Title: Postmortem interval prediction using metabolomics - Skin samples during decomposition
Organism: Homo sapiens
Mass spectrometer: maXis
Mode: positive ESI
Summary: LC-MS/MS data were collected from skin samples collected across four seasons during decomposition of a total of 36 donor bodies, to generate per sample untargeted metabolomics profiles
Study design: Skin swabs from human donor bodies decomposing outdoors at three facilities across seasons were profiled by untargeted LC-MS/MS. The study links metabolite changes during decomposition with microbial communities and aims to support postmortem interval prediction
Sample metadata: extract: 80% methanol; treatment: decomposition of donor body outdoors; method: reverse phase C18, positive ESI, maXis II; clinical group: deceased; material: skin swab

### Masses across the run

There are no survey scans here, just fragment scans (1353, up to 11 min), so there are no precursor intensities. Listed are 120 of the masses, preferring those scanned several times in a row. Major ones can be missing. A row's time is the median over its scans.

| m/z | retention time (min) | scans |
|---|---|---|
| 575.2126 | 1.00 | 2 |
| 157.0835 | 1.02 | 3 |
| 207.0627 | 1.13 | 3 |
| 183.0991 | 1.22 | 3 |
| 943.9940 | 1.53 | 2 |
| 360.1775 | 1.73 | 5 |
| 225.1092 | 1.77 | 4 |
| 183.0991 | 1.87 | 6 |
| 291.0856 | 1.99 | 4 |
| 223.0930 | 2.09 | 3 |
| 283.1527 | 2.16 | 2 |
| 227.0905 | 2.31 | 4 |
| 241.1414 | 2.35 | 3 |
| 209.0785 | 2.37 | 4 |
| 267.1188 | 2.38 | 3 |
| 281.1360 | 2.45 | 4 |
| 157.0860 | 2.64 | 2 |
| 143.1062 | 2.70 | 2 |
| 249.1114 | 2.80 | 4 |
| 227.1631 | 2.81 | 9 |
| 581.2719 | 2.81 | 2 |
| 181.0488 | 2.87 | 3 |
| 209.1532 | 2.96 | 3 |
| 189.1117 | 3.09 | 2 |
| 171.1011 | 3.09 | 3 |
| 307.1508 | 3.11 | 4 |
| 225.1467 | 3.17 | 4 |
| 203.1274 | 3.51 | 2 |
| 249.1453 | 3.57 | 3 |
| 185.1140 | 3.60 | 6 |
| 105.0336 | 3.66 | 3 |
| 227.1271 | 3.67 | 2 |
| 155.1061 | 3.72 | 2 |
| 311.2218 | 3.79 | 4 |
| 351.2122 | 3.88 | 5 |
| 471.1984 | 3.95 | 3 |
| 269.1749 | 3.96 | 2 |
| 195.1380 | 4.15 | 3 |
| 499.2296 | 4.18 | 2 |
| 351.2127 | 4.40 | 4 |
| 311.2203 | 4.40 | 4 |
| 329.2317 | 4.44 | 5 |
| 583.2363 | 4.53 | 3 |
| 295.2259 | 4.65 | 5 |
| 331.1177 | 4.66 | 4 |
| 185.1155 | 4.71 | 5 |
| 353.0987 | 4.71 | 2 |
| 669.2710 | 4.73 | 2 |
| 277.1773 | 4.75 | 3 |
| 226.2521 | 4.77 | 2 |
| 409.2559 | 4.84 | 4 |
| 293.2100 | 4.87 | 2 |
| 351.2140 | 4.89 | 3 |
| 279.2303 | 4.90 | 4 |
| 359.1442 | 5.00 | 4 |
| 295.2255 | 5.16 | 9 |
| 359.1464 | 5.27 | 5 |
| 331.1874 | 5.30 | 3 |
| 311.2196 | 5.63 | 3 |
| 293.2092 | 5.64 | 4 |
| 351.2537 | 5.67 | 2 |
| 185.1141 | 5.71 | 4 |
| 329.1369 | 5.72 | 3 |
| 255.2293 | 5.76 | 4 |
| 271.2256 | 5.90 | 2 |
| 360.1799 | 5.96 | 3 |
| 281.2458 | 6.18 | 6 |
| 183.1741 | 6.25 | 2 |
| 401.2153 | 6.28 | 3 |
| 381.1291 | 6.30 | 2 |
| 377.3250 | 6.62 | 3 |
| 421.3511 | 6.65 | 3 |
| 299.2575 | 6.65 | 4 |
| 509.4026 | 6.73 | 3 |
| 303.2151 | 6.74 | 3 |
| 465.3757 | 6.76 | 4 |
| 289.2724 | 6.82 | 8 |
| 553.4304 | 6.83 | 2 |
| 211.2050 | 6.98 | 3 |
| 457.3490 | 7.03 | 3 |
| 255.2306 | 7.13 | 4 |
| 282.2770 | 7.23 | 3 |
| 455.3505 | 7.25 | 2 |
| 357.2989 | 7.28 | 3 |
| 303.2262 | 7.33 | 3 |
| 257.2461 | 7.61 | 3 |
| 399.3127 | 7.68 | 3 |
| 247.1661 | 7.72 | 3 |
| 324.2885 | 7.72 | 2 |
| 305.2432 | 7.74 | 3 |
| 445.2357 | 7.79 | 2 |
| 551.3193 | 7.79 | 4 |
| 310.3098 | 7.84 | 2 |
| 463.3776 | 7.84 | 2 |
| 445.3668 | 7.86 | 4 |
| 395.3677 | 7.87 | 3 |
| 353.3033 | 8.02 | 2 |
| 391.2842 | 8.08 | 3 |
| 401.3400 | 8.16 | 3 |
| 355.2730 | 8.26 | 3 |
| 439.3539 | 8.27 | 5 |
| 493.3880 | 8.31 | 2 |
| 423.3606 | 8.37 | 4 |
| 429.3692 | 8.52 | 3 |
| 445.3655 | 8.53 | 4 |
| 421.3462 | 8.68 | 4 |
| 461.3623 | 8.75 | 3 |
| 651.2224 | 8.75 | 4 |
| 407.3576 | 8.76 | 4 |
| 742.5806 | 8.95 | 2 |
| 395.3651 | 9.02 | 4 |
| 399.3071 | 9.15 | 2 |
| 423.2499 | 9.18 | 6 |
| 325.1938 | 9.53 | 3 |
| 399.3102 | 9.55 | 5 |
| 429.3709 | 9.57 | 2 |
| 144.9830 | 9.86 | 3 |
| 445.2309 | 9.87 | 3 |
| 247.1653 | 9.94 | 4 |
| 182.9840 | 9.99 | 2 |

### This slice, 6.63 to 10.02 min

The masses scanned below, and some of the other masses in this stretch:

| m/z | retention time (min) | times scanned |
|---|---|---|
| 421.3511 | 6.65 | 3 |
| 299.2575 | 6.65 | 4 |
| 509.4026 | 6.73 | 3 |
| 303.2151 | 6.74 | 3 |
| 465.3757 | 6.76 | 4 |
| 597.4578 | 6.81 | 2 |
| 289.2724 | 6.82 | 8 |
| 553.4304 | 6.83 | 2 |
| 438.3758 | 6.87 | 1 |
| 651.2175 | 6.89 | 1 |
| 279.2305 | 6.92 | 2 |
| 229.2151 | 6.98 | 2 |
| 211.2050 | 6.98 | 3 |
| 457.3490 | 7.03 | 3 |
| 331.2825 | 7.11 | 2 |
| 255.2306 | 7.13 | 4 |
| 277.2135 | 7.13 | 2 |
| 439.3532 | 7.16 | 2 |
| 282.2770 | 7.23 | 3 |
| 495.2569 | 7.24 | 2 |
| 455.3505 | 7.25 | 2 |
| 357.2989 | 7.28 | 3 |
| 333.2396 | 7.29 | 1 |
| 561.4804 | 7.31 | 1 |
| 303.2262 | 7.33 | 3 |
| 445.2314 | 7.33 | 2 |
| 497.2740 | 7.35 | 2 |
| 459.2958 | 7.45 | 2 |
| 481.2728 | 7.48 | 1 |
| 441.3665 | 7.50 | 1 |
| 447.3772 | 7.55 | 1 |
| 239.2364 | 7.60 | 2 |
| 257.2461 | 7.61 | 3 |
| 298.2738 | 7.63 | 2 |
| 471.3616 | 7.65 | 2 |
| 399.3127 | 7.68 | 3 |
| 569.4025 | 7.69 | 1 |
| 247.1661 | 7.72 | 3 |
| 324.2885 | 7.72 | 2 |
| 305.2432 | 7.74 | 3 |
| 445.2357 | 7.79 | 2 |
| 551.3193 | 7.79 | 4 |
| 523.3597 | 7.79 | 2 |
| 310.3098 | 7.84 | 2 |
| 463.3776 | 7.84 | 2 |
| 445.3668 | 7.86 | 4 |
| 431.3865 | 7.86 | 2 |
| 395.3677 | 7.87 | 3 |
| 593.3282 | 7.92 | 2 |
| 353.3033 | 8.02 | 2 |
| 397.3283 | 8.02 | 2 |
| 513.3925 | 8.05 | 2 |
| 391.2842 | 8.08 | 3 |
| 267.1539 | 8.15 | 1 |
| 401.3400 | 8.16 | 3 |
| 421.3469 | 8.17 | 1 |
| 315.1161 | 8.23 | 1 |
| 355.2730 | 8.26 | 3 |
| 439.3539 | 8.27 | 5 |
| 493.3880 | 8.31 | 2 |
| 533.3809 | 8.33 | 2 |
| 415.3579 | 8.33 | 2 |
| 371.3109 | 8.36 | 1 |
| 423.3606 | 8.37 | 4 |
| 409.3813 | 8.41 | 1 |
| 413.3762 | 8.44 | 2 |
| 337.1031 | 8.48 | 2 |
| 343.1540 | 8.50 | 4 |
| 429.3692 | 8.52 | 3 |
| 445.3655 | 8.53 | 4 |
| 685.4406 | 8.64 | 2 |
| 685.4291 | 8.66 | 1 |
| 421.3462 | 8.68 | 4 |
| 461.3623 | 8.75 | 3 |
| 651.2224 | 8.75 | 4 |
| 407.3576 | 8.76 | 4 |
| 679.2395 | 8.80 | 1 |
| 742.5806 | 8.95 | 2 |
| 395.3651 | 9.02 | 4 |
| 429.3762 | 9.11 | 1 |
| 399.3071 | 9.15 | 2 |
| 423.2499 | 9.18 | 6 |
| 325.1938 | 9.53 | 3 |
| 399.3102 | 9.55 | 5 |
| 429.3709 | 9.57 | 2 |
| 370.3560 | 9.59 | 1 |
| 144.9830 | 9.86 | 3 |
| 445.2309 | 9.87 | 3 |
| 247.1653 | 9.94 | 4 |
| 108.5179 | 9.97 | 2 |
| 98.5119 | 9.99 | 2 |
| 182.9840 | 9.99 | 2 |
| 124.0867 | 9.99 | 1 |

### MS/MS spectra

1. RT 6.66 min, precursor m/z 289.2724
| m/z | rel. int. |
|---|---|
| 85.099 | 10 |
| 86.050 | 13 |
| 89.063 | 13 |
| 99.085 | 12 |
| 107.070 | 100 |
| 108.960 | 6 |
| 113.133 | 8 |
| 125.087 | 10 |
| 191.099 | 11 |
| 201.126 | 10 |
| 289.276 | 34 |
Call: Likely formula C17H36O3 ([M+H]+, ion C17H37O3+). This scan alone may not settle the call. Confidence 0.92.
Fragment ions:
  289.276 = C17H37O3+ precursor
  113.133 = C8H17+
  107.070 = C4H11O3+
Candidates for C17H36O3 [M+H]+, with the chance of each:
  2-(2-tridecoxyethoxy)ethanol, CCCCCCCCCCCCCOCCOCCO, p=15%
  none of these, p=85%

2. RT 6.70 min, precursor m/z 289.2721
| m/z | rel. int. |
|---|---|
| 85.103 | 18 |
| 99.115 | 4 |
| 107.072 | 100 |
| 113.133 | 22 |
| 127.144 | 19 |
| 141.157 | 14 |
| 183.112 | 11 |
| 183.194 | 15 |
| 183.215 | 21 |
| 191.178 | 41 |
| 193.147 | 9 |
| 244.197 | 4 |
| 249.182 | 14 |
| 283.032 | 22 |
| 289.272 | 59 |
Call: Likely formula C17H36O3 ([M+H]+, ion C17H37O3+). This scan alone may not settle the call. Confidence 0.92.
Fragment ions:
  289.272 = C17H37O3+ precursor
  191.178 = C14H23+
  113.133 = C8H17+
  107.072 = C4H11O3+
Candidates for C17H36O3 [M+H]+, with the chance of each:
  2-(2-tridecoxyethoxy)ethanol, CCCCCCCCCCCCCOCCOCCO, p=15%
  none of these, p=85%

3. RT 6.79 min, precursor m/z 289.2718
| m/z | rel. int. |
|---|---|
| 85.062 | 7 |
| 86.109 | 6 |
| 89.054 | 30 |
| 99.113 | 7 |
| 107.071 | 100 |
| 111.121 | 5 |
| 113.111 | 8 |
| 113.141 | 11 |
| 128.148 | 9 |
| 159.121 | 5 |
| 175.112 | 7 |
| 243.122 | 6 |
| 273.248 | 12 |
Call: Likely formula C17H36O3 ([M+H]+, ion C17H37O3+). This scan alone may not settle the call. Confidence 0.89.
Fragment ions:
  107.071 = C4H11O3+
Candidates for C17H36O3 [M+H]+, with the chance of each:
  2-(2-tridecoxyethoxy)ethanol, CCCCCCCCCCCCCOCCOCCO, p=10%
  none of these, p=90%

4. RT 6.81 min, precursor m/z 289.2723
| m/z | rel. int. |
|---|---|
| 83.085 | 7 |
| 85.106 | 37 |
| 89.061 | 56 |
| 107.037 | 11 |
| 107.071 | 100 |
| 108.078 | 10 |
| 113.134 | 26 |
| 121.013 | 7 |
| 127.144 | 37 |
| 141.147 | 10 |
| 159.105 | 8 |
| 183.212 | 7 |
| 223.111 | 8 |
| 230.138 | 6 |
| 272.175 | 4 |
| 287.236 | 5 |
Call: Likely formula C17H36O3 ([M+H]+, ion C17H37O3+). This scan alone may not settle the call. Confidence 0.89.
Fragment ions:
  183.212 = C13H27+
  113.134 = C8H17+
  107.071 = C4H11O3+
  83.085 = C6H11+
Candidates for C17H36O3 [M+H]+, with the chance of each:
  2-(2-tridecoxyethoxy)ethanol, CCCCCCCCCCCCCOCCOCCO, p=10%
  none of these, p=90%

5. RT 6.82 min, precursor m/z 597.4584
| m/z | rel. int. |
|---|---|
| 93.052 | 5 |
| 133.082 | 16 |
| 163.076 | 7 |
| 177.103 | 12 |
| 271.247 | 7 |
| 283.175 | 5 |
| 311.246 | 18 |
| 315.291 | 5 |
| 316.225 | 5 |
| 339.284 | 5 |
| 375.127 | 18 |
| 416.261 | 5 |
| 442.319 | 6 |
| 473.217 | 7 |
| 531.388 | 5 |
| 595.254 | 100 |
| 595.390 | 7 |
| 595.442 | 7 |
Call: Tentative composition C31H65O10+. This scan alone may not settle the call. Some main peaks are unassigned, so the spectrum may be mixed.

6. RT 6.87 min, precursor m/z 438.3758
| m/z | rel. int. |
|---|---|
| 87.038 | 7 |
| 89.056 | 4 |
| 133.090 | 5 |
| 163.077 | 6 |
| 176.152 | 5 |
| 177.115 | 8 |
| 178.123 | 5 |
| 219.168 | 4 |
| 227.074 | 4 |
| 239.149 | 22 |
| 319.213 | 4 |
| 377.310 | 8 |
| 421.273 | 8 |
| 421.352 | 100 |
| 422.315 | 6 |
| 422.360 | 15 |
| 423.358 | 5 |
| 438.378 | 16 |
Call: Likely formula C23H48O6 ([M+NH4]+, ion C23H52NO6+). This scan alone may not settle the call. Confidence 0.72.
Fragment ions:
  438.378 = C23H52NO6+ precursor
  421.352 = C23H49O6+ (NH3 lost)
  239.149 = C10H23O6+
  178.123 = C11H16NO+
Candidates for C23H48O6 [M+NH4]+, with the chance of each:
  2-[2-[2-[2-(2-tridecoxyethoxy)ethoxy]ethoxy]ethoxy]ethanol, CCCCCCCCCCCCCOCCOCCOCCOCCOCCO, p=10%
  CC(C)CCCCCCCCCCOCCOCCOCCOCCOCCO, p=3%
  none of these, p=87%

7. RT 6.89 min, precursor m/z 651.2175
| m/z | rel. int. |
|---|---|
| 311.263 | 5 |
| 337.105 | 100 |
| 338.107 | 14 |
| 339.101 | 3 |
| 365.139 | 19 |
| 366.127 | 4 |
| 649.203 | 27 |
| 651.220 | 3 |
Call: Tentative composition C36H36NaO10+. Confidence 0.62.

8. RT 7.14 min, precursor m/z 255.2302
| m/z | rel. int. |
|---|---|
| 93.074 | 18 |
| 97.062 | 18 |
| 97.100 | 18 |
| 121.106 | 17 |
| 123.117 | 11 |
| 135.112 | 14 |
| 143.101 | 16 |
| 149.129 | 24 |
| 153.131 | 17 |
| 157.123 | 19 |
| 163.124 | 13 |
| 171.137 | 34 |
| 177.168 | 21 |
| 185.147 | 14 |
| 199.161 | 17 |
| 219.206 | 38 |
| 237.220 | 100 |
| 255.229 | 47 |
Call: Ion formula C16H31O2+; adduct and structure open.

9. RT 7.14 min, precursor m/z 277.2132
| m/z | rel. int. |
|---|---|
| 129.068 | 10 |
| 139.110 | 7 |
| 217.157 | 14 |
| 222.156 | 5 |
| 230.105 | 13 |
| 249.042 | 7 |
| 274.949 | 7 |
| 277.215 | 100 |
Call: Ion formula C16H30NaO2+; adduct and structure open. Another ion of the same compound would help confirm this.

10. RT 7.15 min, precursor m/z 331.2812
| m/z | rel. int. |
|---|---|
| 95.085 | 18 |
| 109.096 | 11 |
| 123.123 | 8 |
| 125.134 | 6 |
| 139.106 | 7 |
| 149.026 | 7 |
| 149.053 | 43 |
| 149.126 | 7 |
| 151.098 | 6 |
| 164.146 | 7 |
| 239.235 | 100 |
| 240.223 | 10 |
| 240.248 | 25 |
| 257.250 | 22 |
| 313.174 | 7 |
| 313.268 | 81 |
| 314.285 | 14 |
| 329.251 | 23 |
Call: A weak lead: MG 16:0, C19H38O4, [M+H]+.

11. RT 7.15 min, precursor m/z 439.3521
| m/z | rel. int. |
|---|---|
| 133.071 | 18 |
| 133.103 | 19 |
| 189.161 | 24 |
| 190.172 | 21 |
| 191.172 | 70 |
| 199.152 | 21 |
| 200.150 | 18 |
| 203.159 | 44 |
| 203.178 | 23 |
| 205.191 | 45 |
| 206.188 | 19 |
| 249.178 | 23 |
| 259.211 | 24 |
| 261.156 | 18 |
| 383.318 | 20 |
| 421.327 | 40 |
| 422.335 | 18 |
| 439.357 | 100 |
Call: Tentative composition C30H47O2+. This scan alone may not settle the call. Some main peaks are unassigned, so the spectrum may be mixed.

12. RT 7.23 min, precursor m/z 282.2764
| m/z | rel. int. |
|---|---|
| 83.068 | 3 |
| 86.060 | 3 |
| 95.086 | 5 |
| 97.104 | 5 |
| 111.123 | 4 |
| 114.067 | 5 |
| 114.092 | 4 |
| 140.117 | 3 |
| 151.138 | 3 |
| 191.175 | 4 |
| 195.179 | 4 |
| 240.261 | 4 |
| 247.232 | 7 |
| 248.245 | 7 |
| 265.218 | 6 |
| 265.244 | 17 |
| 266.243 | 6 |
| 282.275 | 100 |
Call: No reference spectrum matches. Formula: undetermined. Low-mass fragments fit 86.060 C4H8NO+.

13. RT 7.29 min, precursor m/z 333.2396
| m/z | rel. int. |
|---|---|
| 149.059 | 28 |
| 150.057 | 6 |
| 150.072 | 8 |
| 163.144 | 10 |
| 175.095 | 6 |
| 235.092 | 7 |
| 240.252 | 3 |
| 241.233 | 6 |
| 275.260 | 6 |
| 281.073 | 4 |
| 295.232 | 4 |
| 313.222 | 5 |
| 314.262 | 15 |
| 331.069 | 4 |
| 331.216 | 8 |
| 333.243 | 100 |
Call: Ion formula C19H34NaO3+; adduct and structure open. Another ion of the same compound would help confirm this.

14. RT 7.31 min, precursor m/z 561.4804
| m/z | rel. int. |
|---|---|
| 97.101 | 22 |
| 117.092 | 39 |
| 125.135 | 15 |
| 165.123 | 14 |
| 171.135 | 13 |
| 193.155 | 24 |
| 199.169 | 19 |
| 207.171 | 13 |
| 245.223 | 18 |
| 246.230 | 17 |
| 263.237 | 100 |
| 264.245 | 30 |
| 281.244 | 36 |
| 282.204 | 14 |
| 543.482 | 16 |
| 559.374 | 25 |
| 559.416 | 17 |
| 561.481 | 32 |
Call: Tentative composition C36H65O4+. This scan alone may not settle the call. Confidence 0.80.
Fragment ions:
  543.482 = C36H63O3+ (H2O lost)
  263.237 = C18H31O+
  199.169 = C12H23O2+
  117.092 = C6H13O2+
  97.101 = C7H13+

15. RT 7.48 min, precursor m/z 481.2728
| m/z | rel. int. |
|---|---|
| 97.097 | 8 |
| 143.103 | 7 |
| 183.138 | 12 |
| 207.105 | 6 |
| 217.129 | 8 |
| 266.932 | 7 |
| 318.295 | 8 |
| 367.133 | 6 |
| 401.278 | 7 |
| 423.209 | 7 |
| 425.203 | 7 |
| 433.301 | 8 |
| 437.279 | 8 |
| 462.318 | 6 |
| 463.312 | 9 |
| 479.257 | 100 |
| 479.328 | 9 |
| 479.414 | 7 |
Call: Tentative composition C24H42NaO8+. Another ion of the same compound would help confirm this.

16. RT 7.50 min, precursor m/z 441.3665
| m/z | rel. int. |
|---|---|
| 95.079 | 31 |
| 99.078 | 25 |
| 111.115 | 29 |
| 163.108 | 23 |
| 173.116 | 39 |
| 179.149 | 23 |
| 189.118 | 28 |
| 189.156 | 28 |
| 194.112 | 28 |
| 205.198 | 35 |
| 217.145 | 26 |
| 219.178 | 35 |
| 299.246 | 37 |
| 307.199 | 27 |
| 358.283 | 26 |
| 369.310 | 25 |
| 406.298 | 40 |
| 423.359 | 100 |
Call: Tentative composition C30H49O2+. This scan alone may not settle the call. Some main peaks are unassigned, so the spectrum may be mixed.

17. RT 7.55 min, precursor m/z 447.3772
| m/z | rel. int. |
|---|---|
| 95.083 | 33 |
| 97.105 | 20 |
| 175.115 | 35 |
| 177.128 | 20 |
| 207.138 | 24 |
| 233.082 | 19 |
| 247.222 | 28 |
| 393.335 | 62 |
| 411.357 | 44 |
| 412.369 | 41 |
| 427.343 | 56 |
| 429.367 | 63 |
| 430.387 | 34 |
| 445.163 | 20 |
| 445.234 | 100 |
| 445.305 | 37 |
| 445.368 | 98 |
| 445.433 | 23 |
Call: Tentative composition C29H51O3+. This scan alone may not settle the call. Some main peaks are unassigned, so the spectrum may be mixed.

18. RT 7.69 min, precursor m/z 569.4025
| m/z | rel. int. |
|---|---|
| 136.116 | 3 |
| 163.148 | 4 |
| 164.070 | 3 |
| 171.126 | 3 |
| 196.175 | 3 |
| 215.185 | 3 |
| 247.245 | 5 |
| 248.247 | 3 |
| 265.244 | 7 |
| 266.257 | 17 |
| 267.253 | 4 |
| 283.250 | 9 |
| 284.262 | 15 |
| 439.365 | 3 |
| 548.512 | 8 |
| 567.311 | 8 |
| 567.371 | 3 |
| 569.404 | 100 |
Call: Tentative composition C30H58NaO8+. Another ion of the same compound would help confirm this.

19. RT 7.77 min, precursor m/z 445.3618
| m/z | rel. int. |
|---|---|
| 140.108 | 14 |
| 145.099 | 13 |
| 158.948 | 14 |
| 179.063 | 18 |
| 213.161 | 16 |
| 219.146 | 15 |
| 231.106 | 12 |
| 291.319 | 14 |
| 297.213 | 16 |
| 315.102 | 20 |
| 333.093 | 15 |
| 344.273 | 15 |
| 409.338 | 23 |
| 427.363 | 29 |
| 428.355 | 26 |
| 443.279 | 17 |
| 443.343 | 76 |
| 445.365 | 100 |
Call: Tentative composition C29H49O3+. This scan alone may not settle the call.

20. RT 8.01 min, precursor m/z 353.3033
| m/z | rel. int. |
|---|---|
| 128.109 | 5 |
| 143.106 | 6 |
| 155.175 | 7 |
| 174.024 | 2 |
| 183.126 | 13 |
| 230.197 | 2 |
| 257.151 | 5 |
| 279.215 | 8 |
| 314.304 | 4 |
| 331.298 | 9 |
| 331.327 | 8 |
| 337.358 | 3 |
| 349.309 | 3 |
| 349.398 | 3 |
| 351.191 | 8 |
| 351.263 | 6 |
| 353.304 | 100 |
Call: Tentative composition C22H41O3+. This scan alone may not settle the call.

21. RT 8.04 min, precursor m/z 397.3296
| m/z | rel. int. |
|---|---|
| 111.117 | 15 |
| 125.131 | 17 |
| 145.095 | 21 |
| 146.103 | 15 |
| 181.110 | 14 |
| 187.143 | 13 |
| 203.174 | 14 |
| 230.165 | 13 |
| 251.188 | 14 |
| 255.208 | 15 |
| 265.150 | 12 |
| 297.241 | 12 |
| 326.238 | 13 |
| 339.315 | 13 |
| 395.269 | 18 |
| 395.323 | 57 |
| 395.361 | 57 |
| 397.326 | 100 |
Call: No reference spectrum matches. Formula: undetermined. Low-mass fragments fit 125.131 C9H17+, 111.117 C8H15+.

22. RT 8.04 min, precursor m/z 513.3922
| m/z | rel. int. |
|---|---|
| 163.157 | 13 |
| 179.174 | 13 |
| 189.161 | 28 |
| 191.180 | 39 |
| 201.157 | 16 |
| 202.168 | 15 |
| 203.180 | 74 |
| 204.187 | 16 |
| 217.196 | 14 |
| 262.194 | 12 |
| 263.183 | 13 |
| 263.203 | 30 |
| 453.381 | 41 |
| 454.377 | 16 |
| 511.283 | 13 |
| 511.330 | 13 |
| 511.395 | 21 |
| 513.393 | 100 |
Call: Tentative composition C33H53O4+. Confidence 0.84.
Fragment ions:
  513.393 = C33H53O4+ precursor
  263.203 = C17H27O2+
  263.183 = C20H23+
  217.196 = C16H25+
  203.180 = C15H23+
  191.180 = C14H23+

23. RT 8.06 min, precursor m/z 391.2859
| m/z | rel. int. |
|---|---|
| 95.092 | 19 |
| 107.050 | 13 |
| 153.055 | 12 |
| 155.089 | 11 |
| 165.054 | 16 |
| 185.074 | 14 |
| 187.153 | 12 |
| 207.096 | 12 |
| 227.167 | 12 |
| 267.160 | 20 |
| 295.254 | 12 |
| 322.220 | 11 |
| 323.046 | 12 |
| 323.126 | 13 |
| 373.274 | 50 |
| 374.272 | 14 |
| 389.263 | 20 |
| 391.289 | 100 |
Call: Tentative composition C24H39O4+. This scan alone may not settle the call.

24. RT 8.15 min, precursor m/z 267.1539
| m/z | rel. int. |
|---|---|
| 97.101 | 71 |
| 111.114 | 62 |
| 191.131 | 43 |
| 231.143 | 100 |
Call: Tentative composition C13H24NaO4+. This scan alone may not settle the call.

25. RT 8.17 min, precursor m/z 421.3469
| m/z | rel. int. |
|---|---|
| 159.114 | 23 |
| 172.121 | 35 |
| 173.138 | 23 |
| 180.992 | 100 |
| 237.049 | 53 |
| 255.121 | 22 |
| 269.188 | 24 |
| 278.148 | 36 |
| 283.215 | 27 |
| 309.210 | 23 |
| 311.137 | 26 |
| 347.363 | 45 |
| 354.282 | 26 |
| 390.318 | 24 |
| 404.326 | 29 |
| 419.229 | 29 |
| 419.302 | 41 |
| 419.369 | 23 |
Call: Tentative composition C28H46NaO+. Another ion of the same compound would help confirm this. Some main peaks are unassigned, so the spectrum may be mixed.

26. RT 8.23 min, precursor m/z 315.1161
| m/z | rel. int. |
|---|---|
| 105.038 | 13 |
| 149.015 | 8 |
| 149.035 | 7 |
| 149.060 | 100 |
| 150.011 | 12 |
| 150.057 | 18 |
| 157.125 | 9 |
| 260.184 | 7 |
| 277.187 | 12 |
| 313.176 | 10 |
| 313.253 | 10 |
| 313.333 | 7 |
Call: Tentative composition C16H20NaO5+. This scan alone may not settle the call. Confidence 0.71.
Fragment ions:
  149.060 = C9H9O2+
Candidates for C16H20O5 [M+Na]+, with the chance of each:
  2-[2-(2-prop-2-ynoxyethoxy)ethoxy]ethyl benzoate, C#CCOCCOCCOCCOC(=O)c1ccccc1, p=27%
  none of these, p=73%

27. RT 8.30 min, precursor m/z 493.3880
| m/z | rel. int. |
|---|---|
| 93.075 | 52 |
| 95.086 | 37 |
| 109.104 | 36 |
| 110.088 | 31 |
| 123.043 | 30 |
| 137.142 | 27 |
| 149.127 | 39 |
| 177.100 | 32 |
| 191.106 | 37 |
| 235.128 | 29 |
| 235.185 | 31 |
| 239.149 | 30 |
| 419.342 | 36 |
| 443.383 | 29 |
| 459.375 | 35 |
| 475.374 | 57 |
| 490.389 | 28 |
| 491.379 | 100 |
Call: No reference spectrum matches. Formula: undetermined. Low-mass fragments fit 149.127 C6H17N2O2+, 95.086 C7H11+.

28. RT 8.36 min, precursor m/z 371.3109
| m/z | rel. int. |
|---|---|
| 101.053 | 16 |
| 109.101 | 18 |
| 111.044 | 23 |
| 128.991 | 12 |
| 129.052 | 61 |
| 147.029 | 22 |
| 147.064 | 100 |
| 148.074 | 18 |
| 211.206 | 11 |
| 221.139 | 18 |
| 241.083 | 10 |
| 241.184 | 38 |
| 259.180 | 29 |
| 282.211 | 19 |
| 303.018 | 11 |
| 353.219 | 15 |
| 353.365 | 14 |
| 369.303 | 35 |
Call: Tentative composition C22H43O4+. This scan alone may not settle the call. Some main peaks are unassigned, so the spectrum may be mixed.

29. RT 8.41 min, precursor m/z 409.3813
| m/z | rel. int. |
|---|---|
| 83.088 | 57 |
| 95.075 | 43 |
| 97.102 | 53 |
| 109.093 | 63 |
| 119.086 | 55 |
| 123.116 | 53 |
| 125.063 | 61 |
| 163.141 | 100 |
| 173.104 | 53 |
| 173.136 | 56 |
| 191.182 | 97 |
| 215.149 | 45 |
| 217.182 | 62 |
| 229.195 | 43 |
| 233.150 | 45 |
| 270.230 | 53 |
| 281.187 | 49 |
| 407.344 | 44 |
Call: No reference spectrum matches. Formula: undetermined. Low-mass fragments fit 119.086 C9H11+, 97.102 C7H13+.

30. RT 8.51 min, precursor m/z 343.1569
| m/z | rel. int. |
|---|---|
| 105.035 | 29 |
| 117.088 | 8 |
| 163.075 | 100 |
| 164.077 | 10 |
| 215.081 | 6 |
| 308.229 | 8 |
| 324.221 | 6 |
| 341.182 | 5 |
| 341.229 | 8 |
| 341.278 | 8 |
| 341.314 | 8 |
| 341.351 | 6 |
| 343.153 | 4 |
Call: [M+H]+ of C20H22O5; probably Di(propylene glycol) dibenzoate, CC(COCC(C)OC(=O)c1ccccc1)OC(=O)c1ccccc1 or a near isomer. Confidence 0.86. Likely class: Benzene and substituted derivatives. This scan alone may not settle the call.
Fragment ions:
  343.153 = C20H23O5+ precursor
  163.075 = C10H11O2+
  105.035 = C7H5O+
Candidates for C20H22O5 [M+H]+, with the chance of each:
  Di(propylene glycol) dibenzoate, CC(COCC(C)OC(=O)c1ccccc1)OC(=O)c1ccccc1, p=40%
  2-(2-benzoyloxypropoxy)propyl benzoate, CC(COC(=O)c1ccccc1)OCC(C)OC(=O)c1ccccc1, p=11%
  2-(1-benzoyloxypropan-2-yloxy)propyl benzoate, CC(COC(=O)c1ccccc1)OC(C)COC(=O)c1ccccc1, p=5%
  3-(3-benzoyloxypropoxy)propyl benzoate, O=C(OCCCOCCCOC(=O)c1ccccc1)c1ccccc1, p=5%
  none of these, p=39%

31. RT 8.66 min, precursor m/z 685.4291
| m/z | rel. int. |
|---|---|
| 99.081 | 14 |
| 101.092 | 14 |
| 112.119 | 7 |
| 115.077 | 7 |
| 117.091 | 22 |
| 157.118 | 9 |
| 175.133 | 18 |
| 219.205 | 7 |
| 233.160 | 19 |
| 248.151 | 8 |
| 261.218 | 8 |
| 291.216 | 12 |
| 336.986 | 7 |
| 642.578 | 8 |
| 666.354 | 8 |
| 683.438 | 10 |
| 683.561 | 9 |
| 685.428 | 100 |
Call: Tentative composition C42H63NaO4P+. Another ion of the same compound would help confirm this.

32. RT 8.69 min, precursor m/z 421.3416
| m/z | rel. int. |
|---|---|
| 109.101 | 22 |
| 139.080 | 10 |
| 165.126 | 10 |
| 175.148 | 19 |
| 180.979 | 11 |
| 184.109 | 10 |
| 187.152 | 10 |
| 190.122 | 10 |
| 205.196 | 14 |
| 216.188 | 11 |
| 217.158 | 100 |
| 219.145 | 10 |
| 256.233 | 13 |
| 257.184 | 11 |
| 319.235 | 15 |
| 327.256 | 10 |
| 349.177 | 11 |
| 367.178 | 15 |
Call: Tentative composition C30H45O+. This scan alone may not settle the call. Confidence 0.78.
Fragment ions:
  217.158 = C15H21O+
  205.196 = C15H25+
  175.148 = C13H19+
  165.126 = C11H17O+
  109.101 = C8H13+

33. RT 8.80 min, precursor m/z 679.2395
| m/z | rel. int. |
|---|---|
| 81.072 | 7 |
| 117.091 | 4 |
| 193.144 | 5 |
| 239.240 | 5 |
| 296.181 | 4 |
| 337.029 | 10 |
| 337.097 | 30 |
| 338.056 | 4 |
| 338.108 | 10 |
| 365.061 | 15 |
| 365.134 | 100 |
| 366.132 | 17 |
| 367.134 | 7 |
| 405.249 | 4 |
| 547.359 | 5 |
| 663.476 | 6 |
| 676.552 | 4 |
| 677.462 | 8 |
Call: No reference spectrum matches. Candidate ion formulas, none certain: C29H43O18+ 0.27; C36H39O13+ 0.12.

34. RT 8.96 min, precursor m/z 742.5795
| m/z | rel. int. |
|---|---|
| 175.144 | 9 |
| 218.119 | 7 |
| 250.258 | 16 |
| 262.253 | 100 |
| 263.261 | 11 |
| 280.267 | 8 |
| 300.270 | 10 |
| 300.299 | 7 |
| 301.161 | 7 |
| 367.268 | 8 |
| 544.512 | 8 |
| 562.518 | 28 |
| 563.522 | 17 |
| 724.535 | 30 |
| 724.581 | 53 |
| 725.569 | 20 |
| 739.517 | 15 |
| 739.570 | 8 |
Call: Likely formula C42H79NO9 ([M+H]+, ion C42H80NO9+). Confidence 0.75.
Fragment ions:
  563.522 = C40H67O+
  562.518 = C36H68NO3+
  544.512 = C36H66NO2+
  367.268 = C18H39O7+
  301.161 = C22H21O+
  300.270 = C21H34N+
  280.267 = C18H34NO+
  262.253 = C18H32N+
  218.119 = C13H16NO2+

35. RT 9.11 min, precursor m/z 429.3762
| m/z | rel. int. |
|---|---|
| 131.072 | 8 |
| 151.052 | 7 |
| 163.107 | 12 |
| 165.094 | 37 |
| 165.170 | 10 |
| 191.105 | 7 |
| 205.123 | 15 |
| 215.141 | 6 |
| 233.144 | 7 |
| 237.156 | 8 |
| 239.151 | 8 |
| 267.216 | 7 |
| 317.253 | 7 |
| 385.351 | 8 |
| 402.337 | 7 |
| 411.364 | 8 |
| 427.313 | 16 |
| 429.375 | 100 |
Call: Tentative composition C29H49O2+. This scan alone may not settle the call.

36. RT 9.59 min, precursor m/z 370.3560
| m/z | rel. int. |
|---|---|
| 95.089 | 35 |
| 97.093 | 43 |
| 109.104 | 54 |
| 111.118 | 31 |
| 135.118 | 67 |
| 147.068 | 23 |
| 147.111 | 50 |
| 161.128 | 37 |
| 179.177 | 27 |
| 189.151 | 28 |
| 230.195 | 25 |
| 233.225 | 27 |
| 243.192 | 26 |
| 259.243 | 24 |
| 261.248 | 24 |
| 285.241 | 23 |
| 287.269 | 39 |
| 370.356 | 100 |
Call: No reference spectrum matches. Formula: undetermined. Low-mass fragments fit 135.118 C10H15+, 111.118 C8H15+.

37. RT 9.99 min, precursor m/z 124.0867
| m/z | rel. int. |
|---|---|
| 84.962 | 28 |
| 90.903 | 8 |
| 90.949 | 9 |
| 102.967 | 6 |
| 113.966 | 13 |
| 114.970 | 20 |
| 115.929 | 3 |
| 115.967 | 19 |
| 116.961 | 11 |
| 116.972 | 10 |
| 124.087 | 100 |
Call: Tentative composition C6H10N3+. This scan alone may not settle the call.

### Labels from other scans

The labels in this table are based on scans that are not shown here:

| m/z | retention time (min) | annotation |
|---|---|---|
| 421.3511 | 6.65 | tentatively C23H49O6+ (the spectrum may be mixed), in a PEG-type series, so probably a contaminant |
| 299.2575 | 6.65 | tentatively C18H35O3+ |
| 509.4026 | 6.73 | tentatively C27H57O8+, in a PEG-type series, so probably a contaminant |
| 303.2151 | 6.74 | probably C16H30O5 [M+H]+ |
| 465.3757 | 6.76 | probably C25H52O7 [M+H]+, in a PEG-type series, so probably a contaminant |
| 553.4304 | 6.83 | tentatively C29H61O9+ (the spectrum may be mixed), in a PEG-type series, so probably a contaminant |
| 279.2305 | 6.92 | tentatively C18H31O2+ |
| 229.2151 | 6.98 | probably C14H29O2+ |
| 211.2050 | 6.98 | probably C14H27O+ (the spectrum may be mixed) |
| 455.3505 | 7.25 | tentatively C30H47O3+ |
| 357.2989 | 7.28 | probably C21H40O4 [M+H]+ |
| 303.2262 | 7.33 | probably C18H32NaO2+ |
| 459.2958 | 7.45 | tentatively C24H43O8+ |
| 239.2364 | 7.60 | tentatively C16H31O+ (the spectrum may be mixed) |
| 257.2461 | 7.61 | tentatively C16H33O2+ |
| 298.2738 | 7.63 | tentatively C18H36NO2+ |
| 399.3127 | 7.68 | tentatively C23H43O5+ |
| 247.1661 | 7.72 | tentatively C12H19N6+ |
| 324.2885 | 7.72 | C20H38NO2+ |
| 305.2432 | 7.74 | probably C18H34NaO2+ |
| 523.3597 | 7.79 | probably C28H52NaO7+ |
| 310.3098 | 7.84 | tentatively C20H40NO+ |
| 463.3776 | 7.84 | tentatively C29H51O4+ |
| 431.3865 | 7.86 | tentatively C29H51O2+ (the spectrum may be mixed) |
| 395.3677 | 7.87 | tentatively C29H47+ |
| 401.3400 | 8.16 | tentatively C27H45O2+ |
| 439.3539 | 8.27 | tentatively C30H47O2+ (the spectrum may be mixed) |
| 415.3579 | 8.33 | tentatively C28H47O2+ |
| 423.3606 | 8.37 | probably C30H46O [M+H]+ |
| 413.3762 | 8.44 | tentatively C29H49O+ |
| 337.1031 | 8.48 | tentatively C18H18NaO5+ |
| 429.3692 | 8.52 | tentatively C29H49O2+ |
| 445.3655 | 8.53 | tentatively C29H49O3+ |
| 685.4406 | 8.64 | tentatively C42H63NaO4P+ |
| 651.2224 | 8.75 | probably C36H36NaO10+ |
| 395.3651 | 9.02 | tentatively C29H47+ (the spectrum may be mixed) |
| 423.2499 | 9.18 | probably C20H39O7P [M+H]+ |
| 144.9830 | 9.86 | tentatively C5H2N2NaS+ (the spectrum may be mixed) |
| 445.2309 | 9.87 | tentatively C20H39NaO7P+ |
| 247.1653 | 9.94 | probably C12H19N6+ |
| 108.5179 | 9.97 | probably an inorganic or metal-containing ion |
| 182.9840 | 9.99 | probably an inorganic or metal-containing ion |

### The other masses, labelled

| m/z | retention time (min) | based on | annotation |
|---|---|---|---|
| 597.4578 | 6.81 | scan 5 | tentatively C31H65O10+ (the spectrum may be mixed), in a PEG-type series, so probably a contaminant |
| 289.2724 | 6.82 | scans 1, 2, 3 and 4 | probably C17H36O3 [M+H]+, in a PEG-type series, so probably a contaminant |
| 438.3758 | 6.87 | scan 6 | probably C23H48O6 [M+NH4]+ |
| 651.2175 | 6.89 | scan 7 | tentatively C36H36NaO10+ |
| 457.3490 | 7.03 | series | likely an ethoxylated polymer, in a series 44.026 Da apart in neutral mass |
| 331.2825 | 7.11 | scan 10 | tentatively MG 16:0, C19H38O4 [M+H]+ |
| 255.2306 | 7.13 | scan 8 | probably C16H31O2+ |
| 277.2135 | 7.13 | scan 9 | probably C16H30NaO2+ |
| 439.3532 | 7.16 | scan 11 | tentatively C30H47O2+ (the spectrum may be mixed) |
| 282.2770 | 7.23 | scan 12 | unknown |
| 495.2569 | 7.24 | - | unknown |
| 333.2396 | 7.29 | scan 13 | probably C19H34NaO3+ |
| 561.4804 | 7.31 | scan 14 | tentatively C36H65O4+ |
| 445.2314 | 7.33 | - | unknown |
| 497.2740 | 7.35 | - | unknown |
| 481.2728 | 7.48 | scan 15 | tentatively C24H42NaO8+ |
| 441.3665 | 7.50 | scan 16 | tentatively C30H49O2+ (the spectrum may be mixed) |
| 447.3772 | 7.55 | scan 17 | tentatively C29H51O3+ (the spectrum may be mixed) |
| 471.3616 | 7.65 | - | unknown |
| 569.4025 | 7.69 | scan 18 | tentatively C30H58NaO8+ |
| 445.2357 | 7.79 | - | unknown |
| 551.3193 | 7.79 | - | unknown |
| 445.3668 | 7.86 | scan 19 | tentatively C29H49O3+ |
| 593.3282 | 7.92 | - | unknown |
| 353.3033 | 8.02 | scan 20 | tentatively C22H41O3+ |
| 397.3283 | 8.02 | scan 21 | unknown |
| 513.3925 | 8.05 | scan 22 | tentatively C33H53O4+ |
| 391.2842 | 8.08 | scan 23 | tentatively C24H39O4+ |
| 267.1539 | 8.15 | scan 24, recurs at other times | tentatively C13H24NaO4+ (perhaps background, or a peak's tail) |
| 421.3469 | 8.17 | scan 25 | tentatively C28H46NaO+ (the spectrum may be mixed) |
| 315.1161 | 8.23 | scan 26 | tentatively C16H20NaO5+ |
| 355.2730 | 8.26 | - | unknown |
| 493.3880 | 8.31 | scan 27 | unknown |
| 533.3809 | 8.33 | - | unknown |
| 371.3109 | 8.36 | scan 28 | tentatively C22H43O4+ (the spectrum may be mixed) |
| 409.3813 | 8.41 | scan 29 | unknown |
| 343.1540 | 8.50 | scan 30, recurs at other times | likely Di(propylene glycol) dibenzoate or an isomer, C20H22O5 [M+H]+, usually a lab contaminant (perhaps background, or a peak's tail) |
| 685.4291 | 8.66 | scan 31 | tentatively C42H63NaO4P+ |
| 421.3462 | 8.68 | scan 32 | tentatively C30H45O+ |
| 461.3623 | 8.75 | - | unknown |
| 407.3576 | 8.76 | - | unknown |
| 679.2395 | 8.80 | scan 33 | unknown |
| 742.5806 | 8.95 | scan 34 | probably C42H79NO9 [M+H]+ |
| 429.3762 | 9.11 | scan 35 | tentatively C29H49O2+ |
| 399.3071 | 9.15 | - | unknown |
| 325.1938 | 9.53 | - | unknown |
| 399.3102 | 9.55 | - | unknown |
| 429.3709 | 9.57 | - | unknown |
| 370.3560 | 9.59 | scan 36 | unknown |
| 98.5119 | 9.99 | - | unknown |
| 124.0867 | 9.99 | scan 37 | tentatively C6H10N3+ |